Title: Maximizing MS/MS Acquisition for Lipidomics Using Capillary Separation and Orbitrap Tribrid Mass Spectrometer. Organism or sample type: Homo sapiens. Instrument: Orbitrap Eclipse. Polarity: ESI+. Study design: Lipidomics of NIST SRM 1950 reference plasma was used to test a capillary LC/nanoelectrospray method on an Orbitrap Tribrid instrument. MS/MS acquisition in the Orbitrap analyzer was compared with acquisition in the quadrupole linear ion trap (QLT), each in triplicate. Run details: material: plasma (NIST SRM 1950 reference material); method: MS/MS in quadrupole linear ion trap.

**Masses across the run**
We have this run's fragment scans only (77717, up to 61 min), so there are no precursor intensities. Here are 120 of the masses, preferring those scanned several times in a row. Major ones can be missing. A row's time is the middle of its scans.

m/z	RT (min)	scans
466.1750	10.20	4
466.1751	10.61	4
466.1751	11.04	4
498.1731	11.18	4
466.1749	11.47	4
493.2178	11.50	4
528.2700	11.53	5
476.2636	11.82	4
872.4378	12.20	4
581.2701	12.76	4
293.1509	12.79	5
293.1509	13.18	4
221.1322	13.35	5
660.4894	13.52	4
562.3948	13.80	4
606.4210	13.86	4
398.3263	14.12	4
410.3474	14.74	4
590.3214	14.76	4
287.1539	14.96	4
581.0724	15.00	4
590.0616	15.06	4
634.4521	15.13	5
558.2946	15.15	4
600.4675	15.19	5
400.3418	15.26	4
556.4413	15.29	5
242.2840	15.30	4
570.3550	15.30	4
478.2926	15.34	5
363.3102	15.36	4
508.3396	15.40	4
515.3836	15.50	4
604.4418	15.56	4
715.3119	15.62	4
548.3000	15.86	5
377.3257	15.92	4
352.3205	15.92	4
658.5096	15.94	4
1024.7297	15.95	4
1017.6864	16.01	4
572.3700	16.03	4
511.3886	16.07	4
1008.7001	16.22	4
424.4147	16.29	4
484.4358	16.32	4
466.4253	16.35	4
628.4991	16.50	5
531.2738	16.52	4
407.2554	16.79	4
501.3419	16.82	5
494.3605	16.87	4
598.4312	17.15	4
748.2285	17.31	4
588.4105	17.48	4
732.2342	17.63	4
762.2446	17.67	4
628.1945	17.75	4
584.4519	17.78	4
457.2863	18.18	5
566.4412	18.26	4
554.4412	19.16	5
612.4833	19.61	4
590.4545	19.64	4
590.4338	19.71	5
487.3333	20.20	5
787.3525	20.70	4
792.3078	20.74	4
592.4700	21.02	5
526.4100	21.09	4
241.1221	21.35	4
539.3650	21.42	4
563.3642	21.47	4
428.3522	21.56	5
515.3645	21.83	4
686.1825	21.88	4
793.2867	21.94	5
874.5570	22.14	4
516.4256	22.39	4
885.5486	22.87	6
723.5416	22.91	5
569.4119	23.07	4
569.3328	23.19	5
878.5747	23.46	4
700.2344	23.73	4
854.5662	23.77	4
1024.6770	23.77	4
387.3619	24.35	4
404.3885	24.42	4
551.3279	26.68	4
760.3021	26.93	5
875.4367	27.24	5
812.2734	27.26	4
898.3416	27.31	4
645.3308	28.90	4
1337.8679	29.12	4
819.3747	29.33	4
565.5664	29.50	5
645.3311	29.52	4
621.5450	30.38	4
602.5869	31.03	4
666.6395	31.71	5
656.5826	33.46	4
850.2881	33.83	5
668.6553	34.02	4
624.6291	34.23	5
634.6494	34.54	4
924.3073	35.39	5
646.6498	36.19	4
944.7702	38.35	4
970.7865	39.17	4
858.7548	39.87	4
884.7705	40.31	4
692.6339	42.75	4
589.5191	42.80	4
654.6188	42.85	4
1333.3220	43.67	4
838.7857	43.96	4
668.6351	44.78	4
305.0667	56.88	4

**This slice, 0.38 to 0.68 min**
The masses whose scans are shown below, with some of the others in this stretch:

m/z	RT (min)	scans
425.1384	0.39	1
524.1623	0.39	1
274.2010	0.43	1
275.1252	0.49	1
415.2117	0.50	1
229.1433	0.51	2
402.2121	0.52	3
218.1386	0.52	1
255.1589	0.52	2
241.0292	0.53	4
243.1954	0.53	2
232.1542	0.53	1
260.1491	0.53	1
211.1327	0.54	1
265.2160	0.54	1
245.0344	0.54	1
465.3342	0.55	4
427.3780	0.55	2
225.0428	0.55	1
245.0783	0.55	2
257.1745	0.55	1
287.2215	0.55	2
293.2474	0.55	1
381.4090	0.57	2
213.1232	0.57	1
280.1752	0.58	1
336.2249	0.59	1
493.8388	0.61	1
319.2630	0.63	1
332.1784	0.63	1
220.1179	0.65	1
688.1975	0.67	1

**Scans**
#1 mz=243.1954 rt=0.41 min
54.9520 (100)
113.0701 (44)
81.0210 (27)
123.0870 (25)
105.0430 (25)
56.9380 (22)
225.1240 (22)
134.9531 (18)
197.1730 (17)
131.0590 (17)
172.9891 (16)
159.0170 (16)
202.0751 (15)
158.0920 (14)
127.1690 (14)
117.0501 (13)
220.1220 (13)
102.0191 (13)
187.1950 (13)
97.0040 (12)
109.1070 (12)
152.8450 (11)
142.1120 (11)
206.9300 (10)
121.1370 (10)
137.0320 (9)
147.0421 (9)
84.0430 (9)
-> Tentative composition C14H27O3+. This ion alone may not settle the call. Some main peaks are unassigned, so the spectrum may be mixed.

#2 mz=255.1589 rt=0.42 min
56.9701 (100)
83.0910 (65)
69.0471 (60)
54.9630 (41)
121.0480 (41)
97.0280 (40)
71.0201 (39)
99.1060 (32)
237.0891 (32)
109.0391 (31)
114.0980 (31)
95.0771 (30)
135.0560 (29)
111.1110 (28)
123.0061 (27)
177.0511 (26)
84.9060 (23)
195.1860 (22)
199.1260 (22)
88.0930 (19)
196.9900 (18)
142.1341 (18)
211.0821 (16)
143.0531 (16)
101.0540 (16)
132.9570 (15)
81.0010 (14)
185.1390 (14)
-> No formula scored well. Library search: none.

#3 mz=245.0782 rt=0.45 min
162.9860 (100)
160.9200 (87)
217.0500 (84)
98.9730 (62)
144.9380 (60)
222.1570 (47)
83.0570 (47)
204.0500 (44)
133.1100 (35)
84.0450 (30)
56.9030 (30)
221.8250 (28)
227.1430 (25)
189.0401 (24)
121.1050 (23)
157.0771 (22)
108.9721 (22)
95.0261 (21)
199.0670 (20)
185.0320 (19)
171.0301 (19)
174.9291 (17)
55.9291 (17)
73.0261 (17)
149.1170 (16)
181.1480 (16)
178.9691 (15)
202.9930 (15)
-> No formula scored well. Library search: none.

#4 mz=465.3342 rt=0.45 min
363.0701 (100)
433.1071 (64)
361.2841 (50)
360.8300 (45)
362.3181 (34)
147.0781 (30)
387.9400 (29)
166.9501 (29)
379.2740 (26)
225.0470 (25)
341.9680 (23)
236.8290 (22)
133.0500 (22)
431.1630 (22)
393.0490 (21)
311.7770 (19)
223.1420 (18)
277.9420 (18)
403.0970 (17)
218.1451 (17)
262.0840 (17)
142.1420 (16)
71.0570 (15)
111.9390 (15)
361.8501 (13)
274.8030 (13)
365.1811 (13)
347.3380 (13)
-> Tentative composition C26H50KO4+. This ion alone may not settle the call. Some main peaks are unassigned, so the spectrum may be mixed.

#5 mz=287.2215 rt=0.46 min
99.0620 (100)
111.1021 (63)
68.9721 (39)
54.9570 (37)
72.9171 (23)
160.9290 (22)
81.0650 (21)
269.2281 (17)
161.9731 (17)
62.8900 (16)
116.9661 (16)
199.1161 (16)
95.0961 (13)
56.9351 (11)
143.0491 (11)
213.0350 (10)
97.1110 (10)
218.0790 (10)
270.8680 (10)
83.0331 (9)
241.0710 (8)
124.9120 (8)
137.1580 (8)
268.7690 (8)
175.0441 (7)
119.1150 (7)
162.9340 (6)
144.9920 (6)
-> Tentative composition C16H31O4+. Some main peaks are unassigned, so the spectrum may be mixed.

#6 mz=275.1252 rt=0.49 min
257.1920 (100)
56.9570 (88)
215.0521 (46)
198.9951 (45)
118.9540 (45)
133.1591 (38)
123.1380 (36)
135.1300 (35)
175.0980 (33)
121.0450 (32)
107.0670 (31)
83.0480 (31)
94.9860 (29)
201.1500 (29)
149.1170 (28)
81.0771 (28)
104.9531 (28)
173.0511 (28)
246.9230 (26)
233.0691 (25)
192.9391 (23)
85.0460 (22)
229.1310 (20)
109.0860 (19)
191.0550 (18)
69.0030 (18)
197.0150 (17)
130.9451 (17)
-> No formula scored well. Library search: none.

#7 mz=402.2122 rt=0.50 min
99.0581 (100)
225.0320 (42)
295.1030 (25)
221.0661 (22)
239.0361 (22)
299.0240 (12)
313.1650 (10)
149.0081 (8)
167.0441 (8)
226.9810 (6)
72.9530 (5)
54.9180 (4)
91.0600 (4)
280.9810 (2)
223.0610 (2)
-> Tentative composition C19H32NO8+. This scan alone may not settle the call. Some main peaks are unassigned, so the spectrum may be mixed.

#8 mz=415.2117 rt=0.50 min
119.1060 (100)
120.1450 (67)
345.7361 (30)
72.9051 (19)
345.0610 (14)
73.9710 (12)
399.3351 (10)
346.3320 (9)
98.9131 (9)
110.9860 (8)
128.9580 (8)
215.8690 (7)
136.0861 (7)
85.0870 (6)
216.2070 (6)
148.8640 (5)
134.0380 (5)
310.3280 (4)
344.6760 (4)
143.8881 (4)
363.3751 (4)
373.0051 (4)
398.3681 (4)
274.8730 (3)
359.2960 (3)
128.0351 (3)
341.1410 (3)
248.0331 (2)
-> No formula scored well. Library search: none.

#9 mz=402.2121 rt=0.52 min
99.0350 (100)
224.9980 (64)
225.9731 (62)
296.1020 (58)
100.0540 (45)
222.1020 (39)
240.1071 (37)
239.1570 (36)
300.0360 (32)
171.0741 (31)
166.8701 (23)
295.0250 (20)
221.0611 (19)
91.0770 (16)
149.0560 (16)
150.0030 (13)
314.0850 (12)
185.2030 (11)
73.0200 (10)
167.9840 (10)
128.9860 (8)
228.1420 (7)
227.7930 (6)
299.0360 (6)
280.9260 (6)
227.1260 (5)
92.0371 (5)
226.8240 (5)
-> Tentative composition C19H32NO8+. This scan alone may not settle the call. Some main peaks are unassigned, so the spectrum may be mixed.

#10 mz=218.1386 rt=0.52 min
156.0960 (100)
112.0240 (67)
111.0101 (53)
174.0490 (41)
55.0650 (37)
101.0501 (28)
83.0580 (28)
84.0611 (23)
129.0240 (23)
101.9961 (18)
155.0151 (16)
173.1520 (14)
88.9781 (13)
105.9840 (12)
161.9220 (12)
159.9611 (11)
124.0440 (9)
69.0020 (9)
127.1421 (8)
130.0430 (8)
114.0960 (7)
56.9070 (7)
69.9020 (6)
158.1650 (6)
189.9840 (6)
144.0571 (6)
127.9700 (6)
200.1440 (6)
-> Tentative composition C10H20NO4+. Some main peaks are unassigned, so the spectrum may be mixed.

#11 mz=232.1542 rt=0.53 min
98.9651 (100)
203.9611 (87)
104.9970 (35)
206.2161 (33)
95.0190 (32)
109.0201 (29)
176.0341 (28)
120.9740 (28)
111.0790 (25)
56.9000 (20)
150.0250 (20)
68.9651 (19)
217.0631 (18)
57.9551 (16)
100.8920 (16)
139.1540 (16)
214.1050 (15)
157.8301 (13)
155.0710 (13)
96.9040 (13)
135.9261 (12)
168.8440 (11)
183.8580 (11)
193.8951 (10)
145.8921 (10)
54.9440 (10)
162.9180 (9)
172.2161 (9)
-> Tentative composition C11H22NO4+. Some main peaks are unassigned, so the spectrum may be mixed.

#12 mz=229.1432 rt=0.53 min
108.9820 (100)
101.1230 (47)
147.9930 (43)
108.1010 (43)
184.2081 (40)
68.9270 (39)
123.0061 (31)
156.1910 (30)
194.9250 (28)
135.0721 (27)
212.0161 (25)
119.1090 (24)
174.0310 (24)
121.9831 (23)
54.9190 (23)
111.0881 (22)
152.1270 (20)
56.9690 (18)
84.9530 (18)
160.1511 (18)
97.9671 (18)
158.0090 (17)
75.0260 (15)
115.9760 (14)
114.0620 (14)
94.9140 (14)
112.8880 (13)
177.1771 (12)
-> Tentative composition C12H21O4+. This ion alone may not settle the call. Some main peaks are unassigned, so the spectrum may be mixed.

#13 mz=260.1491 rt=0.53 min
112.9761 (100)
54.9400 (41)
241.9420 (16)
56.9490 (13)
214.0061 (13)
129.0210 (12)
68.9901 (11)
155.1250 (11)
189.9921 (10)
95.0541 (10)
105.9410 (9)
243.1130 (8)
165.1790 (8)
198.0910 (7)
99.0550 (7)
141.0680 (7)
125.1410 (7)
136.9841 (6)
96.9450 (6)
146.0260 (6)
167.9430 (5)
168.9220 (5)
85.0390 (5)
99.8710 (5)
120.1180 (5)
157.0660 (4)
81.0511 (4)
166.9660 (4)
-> Tentative composition C12H22NO5+. This scan alone may not settle the call. Some main peaks are unassigned, so the spectrum may be mixed.

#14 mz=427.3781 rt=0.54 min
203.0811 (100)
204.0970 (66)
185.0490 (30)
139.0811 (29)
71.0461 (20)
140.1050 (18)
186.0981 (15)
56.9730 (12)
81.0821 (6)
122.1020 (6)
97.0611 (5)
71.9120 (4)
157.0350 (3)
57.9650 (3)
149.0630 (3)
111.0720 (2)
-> The ion is C26H51O4+. This scan alone may not settle the call. Some main peaks are unassigned, so the spectrum may be mixed.

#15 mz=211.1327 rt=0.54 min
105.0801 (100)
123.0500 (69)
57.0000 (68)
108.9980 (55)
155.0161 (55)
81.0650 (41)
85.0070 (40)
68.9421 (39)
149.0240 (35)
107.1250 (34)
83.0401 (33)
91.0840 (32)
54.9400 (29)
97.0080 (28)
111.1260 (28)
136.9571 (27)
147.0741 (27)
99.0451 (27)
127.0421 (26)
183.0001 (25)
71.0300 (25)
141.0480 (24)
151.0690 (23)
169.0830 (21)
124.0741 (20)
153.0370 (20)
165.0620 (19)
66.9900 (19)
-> Tentative composition C12H19O3+. Some main peaks are unassigned, so the spectrum may be mixed.

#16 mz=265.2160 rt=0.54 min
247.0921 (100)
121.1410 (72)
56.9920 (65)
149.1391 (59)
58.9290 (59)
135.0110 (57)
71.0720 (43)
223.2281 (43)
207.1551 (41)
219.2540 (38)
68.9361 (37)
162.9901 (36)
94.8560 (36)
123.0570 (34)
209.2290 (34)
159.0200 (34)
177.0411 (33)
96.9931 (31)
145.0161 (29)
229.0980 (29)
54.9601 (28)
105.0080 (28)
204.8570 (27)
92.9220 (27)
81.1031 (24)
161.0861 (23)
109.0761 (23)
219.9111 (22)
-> No formula scored well. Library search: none.

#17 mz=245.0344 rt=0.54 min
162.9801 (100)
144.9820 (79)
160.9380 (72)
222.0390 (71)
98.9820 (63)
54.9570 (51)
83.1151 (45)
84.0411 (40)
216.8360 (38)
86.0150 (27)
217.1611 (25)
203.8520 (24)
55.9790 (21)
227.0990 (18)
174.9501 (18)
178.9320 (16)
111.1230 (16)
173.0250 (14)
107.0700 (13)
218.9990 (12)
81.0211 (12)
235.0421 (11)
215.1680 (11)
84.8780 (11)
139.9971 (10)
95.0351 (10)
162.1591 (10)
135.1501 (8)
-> No formula scored well. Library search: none.

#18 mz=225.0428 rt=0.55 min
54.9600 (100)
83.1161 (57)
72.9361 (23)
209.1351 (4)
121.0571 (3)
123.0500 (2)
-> Likely inorganic or metal-containing ion. Estimated probability 0.80.

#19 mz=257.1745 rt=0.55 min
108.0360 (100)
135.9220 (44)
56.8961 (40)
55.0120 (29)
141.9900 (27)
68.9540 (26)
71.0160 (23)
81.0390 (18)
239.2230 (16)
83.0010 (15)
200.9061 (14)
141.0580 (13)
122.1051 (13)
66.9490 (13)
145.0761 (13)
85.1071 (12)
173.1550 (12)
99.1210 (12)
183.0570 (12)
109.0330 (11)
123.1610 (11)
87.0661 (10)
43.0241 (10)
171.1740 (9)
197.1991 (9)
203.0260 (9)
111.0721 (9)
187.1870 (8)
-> No formula scored well. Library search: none.

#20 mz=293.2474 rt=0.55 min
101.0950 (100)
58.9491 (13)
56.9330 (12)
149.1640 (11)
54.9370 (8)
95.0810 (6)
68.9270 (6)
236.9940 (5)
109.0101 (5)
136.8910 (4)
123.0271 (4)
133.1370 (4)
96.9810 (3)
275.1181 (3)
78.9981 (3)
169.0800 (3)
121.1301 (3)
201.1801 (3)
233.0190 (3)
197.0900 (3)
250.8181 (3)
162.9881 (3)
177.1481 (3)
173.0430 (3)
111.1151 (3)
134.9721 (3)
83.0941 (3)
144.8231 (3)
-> Tentative composition C19H33O2+. Estimated probability 0.85.
Peak formulas, by exact mass:
- m/z 101.0950 C6H13O+

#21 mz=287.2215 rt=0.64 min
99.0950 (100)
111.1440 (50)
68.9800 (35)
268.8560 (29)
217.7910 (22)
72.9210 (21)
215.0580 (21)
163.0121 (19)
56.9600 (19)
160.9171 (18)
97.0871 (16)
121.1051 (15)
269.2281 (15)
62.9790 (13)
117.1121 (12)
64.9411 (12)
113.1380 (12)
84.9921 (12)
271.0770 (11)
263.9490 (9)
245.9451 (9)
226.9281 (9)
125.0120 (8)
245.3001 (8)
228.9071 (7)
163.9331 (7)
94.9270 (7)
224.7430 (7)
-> Tentative composition C16H31O4+. This ion alone may not settle the call. Some main peaks are unassigned, so the spectrum may be mixed.

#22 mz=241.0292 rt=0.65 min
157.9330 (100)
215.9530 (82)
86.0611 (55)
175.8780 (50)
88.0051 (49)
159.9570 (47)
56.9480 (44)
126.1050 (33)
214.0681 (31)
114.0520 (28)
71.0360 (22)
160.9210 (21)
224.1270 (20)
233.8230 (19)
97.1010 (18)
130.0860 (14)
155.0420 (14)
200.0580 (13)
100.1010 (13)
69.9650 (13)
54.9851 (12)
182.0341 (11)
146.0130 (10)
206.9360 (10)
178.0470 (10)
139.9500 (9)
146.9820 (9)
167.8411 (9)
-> No formula scored well. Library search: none.

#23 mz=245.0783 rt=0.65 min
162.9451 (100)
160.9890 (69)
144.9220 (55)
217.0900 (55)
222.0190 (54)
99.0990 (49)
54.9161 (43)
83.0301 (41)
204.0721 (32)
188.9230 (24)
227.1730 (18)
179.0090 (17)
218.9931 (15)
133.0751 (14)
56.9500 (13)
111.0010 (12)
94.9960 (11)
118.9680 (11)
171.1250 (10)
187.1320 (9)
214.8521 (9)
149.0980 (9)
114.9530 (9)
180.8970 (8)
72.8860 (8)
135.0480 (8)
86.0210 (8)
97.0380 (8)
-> No formula scored well. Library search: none.

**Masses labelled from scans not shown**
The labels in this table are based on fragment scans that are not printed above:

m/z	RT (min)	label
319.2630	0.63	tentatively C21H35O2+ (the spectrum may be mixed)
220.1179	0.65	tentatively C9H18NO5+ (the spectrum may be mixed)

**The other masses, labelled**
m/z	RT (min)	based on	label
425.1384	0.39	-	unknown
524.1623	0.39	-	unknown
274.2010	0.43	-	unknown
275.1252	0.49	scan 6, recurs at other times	unknown (perhaps background, or a peak's tail)
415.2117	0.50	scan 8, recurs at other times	unknown (perhaps background, or a peak's tail)
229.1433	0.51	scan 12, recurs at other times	tentatively C12H21O4+ (the spectrum may be mixed) (perhaps background, or a peak's tail)
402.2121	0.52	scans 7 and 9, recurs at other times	tentatively C19H32NO8+ (the spectrum may be mixed) (perhaps background, or a peak's tail)
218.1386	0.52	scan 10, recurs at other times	tentatively C10H20NO4+ (the spectrum may be mixed) (perhaps background, or a peak's tail)
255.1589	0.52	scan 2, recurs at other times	unknown (perhaps background, or a peak's tail)
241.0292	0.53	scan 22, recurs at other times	unknown (perhaps background, or a peak's tail)
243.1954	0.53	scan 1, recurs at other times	tentatively C14H27O3+ (the spectrum may be mixed) (perhaps background, or a peak's tail)
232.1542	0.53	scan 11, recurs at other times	tentatively C11H22NO4+ (the spectrum may be mixed) (perhaps background, or a peak's tail)
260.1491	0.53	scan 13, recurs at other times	tentatively C12H22NO5+ (the spectrum may be mixed) (perhaps background, or a peak's tail)
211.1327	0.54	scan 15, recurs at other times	tentatively C12H19O3+ (the spectrum may be mixed) (perhaps background, or a peak's tail)
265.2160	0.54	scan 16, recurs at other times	unknown (perhaps background, or a peak's tail)
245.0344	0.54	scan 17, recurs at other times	unknown (perhaps background, or a peak's tail)
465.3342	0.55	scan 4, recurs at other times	tentatively C26H50KO4+ (the spectrum may be mixed) (perhaps background, or a peak's tail)
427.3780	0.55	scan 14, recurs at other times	probably C26H51O4+ (the spectrum may be mixed) (perhaps background, or a peak's tail)
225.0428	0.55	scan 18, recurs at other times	probably an inorganic or metal-containing ion (perhaps background, or a peak's tail)
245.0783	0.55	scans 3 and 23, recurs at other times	unknown (perhaps background, or a peak's tail)
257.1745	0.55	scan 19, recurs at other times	unknown (perhaps background, or a peak's tail)
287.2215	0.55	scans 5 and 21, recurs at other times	tentatively C16H31O4+ (the spectrum may be mixed) (perhaps background, or a peak's tail)
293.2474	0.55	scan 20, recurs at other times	tentatively C19H33O2+ (perhaps background, or a peak's tail)
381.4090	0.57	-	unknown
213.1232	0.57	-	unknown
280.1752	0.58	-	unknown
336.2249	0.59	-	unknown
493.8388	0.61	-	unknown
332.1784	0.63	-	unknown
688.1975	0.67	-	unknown